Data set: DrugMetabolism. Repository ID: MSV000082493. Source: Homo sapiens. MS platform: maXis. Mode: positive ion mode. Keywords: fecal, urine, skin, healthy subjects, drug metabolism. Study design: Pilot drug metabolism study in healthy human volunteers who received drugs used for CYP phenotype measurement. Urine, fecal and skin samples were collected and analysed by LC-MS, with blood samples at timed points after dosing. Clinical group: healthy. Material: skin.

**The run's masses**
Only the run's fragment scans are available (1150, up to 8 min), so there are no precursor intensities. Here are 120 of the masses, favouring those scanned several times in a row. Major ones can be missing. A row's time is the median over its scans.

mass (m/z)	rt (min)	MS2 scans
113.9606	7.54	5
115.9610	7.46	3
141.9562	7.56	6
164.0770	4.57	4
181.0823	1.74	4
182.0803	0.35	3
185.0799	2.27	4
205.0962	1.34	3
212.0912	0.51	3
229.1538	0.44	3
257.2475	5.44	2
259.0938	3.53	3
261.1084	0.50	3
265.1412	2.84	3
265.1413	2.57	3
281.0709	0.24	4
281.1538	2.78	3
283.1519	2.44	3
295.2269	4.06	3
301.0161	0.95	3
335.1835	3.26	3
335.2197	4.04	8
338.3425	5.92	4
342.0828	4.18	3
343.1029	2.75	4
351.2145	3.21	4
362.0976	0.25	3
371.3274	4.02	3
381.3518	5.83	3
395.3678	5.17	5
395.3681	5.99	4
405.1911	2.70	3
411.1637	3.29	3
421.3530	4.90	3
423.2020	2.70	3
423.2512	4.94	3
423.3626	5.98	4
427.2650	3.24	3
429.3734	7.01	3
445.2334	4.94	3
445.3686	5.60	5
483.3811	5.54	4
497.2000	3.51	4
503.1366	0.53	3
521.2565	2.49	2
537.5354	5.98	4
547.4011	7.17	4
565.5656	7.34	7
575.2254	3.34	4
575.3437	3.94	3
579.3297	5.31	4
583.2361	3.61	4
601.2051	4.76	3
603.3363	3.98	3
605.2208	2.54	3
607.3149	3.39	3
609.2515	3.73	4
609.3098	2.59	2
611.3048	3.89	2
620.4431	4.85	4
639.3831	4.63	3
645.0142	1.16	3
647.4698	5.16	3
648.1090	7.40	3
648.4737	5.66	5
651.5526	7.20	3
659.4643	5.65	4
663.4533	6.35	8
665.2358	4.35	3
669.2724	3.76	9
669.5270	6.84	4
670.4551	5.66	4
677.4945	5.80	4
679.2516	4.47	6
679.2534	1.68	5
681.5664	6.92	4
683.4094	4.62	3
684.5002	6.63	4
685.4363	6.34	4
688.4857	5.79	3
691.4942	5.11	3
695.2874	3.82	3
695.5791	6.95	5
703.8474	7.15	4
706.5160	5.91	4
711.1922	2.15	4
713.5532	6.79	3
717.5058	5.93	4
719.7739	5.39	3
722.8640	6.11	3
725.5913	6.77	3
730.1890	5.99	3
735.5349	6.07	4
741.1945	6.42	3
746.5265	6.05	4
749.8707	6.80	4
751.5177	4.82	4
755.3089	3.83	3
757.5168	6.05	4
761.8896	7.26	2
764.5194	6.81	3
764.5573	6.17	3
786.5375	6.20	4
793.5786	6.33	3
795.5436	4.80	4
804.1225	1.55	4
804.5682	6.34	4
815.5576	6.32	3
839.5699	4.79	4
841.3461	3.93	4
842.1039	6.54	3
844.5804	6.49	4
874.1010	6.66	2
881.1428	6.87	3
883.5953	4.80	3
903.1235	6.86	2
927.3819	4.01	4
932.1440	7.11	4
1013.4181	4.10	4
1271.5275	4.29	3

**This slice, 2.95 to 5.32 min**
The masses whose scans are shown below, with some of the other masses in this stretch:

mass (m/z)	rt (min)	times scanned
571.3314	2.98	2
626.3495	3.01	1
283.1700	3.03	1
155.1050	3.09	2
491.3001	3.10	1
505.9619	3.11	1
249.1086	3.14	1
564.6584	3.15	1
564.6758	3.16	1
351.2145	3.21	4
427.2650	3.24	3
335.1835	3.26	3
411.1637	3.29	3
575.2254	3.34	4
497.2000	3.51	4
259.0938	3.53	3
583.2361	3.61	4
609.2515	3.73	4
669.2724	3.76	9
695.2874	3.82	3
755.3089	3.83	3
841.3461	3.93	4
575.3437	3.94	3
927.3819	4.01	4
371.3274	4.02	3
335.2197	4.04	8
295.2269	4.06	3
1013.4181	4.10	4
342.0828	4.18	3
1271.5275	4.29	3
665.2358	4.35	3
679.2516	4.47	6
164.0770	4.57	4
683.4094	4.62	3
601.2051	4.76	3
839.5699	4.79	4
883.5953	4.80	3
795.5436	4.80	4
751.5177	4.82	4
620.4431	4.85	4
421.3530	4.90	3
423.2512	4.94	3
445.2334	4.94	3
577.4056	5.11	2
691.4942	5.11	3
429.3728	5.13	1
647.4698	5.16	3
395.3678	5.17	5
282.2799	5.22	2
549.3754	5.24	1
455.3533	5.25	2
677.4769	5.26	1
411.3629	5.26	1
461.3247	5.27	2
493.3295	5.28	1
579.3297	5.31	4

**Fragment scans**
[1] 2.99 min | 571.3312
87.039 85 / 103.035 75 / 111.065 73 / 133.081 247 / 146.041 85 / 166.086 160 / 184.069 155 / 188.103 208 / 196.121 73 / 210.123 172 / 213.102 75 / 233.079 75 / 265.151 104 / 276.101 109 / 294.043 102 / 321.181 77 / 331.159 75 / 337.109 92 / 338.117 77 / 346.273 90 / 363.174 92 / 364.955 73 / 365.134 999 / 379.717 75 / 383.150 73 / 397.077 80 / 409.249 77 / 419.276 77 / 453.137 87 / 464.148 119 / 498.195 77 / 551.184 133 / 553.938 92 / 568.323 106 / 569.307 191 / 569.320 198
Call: No confident match or formula.

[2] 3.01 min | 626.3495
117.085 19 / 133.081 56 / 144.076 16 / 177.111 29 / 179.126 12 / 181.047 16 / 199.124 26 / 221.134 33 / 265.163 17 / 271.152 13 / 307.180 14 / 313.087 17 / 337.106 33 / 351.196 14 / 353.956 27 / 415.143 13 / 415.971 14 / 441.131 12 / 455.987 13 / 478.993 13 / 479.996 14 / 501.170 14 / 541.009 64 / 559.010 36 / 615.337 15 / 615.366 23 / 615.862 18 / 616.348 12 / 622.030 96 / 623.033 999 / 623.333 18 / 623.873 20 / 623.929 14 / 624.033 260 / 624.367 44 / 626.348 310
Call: Best ion formula, uncertain: C32H52NO11+. A better scan would help confirm this. Some main peaks are unassigned, so the spectrum may be mixed.

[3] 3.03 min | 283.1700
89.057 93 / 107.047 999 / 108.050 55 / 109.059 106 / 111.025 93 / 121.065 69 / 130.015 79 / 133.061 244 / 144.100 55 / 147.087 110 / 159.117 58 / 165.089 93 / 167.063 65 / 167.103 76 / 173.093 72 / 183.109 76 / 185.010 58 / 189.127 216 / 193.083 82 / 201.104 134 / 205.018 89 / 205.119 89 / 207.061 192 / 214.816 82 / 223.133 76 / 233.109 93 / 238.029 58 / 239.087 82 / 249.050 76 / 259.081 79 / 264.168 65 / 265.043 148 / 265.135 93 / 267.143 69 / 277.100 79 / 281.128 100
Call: Best ion formula, uncertain: C19H23O2+. A better scan would help confirm this. Some main peaks are unassigned, so the spectrum may be mixed.

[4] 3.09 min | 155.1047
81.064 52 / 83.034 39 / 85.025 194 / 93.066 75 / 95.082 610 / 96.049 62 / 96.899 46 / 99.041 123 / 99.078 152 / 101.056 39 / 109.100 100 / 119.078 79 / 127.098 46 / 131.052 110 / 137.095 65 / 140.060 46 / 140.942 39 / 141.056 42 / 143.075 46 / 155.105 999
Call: Composition C9H15O2+; not identified further. A better scan would help confirm this. Some main peaks are unassigned, so the spectrum may be mixed.

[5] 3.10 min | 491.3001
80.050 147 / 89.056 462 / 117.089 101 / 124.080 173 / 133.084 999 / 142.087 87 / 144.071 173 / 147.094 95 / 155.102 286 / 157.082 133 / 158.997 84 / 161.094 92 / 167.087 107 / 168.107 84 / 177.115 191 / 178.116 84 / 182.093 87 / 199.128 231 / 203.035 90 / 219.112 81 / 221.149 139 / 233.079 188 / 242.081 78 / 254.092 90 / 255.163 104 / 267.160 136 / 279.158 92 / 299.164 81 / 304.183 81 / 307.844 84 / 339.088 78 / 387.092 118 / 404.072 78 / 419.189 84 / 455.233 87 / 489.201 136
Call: Low-mass fragments fit 142.087 C7H12NO2+, 80.050 C5H6N+.

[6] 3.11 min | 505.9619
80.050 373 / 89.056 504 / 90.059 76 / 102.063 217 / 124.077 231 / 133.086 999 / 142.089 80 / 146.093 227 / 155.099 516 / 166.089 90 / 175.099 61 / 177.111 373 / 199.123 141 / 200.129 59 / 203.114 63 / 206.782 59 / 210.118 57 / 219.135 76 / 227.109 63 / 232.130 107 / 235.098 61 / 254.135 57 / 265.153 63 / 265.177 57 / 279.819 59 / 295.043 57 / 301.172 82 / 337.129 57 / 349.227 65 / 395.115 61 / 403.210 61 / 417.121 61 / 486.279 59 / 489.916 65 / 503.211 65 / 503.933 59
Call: Low-mass fragments fit 124.077 C7H10NO+, 80.050 C5H6N+.

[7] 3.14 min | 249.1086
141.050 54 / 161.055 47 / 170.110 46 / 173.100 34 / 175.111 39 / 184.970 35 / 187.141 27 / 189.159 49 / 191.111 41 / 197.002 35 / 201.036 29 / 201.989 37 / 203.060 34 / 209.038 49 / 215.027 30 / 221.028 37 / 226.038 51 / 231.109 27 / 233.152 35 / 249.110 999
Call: Composition C12H18NaO4+; not identified further. This ion alone may not settle the call.

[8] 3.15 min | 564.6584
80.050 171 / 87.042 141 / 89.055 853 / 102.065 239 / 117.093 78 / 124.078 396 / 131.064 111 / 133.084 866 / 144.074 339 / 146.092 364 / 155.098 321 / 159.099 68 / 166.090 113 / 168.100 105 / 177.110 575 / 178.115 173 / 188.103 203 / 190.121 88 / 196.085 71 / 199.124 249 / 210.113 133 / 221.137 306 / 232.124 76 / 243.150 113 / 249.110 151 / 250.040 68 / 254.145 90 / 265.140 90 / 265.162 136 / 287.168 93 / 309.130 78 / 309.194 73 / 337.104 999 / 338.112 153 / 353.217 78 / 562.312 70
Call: Low-mass fragments fit 144.074 C5H10N3O2+, 80.050 C5H6N+.

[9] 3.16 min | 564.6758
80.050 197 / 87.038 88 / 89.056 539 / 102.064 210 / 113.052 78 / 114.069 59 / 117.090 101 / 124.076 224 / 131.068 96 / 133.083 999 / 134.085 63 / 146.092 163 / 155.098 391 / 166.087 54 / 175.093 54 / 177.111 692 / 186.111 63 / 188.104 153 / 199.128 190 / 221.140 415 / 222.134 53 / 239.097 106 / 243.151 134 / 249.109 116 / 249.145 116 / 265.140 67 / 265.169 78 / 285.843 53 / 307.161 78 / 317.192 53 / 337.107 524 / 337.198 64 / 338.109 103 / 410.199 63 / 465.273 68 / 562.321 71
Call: Low-mass fragments fit 102.064 C3H8N3O+, 80.050 C5H6N+.

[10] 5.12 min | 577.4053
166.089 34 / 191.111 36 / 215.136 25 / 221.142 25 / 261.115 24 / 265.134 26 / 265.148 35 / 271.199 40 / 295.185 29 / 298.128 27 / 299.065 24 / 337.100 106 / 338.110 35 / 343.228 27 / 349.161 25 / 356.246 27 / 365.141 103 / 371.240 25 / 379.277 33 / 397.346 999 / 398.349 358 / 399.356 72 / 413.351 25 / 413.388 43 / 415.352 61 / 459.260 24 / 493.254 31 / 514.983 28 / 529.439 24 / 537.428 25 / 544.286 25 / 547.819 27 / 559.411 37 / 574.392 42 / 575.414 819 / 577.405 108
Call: Best ion formula, uncertain: C34H57O7+. A better scan would help confirm this. Estimated probability 0.78.
Annotated peaks:
  397.346: C28H45O+
  399.356: C28H47O+
  415.352: C28H47O2+
  577.405: C34H57O7+ (precursor)
Possible structures for C34H56O7 [M+H]+ (probability):
  16% CC1CCC2(CC3CC4C5CCC6CC(OC7OC(CO)C(O)C(O)C7O)CCC6(C)C5CCC4(C)C3C2C)OC1
  10% CC(C)C(C)CCC(C)C1CCC2C3CC=C4CC(OC5OC(CO)C(O)C(O)C5O)CCC4(C)C3C(=O)CC12C
  74% other

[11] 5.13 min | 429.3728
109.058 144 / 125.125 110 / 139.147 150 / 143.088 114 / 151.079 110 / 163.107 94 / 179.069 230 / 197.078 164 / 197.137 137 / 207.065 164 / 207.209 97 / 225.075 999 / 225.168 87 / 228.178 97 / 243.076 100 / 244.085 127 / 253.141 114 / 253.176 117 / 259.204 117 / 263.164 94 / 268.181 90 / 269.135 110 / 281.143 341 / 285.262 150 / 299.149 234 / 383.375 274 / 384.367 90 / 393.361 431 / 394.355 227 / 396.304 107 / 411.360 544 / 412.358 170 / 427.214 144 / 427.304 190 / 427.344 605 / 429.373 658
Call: Best ion formula, uncertain: C29H49O2+. A better scan would help confirm this. Some main peaks are unassigned, so the spectrum may be mixed.

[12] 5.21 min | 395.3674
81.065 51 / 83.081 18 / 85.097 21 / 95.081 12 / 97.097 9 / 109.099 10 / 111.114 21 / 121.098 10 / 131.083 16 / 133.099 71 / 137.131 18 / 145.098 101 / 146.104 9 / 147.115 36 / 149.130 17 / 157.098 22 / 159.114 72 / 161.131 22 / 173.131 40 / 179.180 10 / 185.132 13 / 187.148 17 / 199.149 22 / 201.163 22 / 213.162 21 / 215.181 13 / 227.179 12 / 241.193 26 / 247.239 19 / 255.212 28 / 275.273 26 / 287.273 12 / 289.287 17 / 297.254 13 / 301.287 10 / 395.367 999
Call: Best ion formula, uncertain: C29H47+.

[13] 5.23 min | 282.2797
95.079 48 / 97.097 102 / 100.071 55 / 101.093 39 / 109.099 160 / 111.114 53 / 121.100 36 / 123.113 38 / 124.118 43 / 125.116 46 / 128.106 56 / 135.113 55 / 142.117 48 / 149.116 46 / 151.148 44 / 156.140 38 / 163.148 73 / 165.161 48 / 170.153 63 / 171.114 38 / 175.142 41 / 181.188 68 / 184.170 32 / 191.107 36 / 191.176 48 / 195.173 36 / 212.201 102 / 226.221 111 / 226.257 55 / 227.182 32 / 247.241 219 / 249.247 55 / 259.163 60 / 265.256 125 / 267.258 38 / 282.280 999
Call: Likely the lipid FA 18:1 amide (C18H35NO, [M+H]+).

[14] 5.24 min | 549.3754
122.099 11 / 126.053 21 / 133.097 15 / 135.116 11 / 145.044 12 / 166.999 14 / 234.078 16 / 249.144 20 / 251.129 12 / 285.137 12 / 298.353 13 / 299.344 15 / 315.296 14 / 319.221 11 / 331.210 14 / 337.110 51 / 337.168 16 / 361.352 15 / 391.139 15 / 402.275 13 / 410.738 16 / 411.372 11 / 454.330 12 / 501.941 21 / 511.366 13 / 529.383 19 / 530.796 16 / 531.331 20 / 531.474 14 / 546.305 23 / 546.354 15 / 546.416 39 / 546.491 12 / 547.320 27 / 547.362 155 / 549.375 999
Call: Best ion formula, uncertain: C32H53O7+. A better scan would help confirm this.

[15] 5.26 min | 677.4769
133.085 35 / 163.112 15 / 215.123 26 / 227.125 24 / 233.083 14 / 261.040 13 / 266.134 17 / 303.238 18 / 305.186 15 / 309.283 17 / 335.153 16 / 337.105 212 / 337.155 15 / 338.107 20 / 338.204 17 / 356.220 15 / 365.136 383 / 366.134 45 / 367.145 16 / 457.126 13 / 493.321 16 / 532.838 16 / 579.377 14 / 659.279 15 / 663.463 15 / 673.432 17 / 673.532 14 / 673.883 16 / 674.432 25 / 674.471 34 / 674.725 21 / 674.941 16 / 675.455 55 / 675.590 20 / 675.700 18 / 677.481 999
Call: Best ion formula, uncertain: C34H70NaO11+. This ion alone may not settle the call.

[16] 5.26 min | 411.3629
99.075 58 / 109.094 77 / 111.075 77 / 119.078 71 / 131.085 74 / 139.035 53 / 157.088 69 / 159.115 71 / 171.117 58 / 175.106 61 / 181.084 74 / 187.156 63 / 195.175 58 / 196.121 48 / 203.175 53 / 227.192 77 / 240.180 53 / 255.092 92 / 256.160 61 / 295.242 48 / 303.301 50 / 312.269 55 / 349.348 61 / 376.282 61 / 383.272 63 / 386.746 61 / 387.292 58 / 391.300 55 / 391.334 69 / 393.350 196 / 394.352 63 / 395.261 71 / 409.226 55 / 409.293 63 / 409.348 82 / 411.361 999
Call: Best ion formula, uncertain: C29H47O+. A better scan would help confirm this.

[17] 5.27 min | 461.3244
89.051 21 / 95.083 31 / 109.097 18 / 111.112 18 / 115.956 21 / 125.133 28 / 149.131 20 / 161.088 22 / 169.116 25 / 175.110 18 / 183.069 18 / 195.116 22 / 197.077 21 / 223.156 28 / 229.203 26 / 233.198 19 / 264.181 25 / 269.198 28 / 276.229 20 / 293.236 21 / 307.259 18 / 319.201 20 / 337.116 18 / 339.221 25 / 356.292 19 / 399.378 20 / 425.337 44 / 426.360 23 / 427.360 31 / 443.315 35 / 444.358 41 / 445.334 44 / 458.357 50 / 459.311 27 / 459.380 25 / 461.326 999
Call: Best ion formula, uncertain: C28H45O5+. A better scan would help confirm this.

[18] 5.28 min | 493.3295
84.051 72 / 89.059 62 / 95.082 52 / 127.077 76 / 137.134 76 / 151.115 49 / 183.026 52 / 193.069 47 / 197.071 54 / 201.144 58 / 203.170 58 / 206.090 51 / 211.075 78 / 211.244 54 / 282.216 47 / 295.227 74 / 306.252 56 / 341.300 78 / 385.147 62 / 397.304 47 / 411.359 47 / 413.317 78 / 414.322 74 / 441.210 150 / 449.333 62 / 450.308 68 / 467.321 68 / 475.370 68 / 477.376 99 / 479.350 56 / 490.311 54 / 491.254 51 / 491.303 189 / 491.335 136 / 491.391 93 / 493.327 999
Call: Best ion formula, uncertain: C30H46NaO4+. This ion alone may not settle the call.

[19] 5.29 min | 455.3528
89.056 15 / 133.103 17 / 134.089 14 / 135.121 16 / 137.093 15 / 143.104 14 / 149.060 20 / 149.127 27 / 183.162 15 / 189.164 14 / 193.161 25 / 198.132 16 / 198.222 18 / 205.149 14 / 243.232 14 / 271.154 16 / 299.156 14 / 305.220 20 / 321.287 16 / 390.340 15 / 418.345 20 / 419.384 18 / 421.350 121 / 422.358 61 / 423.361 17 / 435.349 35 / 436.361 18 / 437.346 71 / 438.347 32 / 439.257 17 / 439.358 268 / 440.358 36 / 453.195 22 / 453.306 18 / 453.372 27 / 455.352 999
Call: Best ion formula, uncertain: C30H47O3+.

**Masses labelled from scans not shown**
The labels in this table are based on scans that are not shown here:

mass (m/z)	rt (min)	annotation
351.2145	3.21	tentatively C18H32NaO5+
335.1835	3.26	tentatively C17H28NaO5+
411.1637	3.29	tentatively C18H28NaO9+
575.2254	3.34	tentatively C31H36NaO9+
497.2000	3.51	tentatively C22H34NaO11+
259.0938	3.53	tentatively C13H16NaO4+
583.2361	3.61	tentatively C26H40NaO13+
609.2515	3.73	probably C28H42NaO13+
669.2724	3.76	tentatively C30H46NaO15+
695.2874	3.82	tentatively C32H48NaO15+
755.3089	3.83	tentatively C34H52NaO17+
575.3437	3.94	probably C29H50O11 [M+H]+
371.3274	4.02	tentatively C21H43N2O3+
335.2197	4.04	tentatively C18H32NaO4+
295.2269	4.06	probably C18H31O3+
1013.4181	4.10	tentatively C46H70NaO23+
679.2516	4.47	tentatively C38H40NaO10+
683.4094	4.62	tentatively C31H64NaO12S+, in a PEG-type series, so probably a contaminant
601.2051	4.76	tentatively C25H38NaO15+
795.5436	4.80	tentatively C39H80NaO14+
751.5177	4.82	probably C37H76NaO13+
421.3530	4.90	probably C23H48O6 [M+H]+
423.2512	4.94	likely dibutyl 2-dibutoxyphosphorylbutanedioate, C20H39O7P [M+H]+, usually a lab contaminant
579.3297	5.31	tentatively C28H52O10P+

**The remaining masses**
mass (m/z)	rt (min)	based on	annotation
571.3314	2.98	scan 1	not assigned
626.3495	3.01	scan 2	tentatively C32H52NO11+ (the spectrum may be mixed)
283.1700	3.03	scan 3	tentatively C19H23O2+ (the spectrum may be mixed)
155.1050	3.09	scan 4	probably C9H15O2+ (the spectrum may be mixed)
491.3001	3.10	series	probably an ethoxylated polymer, in a series 44.026 Da apart in neutral mass
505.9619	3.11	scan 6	not assigned
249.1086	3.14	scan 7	probably C12H18NaO4+
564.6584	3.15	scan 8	not assigned
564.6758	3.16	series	probably an ethoxylated polymer, in a series 44.026 Da apart in neutral mass
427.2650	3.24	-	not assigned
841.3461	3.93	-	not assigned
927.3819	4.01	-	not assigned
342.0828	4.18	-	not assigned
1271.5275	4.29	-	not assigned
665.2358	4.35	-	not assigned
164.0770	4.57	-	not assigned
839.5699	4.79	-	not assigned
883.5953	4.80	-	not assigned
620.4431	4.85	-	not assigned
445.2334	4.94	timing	probably [M+Na]+ of the molecule that gives 423.2512 (likely dibutyl 2-dibutoxyphosphorylbutanedioate), usually a lab contaminant
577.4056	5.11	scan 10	tentatively C34H57O7+
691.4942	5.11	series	probably an ethoxylated polymer, in a series 44.026 Da apart in neutral mass
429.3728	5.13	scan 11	tentatively C29H49O2+ (the spectrum may be mixed)
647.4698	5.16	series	probably an ethoxylated polymer, in a series 44.026 Da apart in neutral mass
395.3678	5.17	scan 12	tentatively C29H47+
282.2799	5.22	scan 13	likely FA 18:1 amide, C18H35NO [M+H]+, usually a lab contaminant
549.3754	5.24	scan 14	tentatively C32H53O7+
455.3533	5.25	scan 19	tentatively C30H47O3+
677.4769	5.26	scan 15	tentatively C34H70NaO11+
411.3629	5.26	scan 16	tentatively C29H47O+
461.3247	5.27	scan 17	tentatively C28H45O5+
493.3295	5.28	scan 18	tentatively C30H46NaO4+

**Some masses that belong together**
- At 4.94 min, 2 masses probably come from one molecule, likely dibutyl 2-dibutoxyphosphorylbutanedioate (C20H39O7P), usually a lab contaminant: 423.2512 [M+H]+ and 445.2334 [M+Na]+.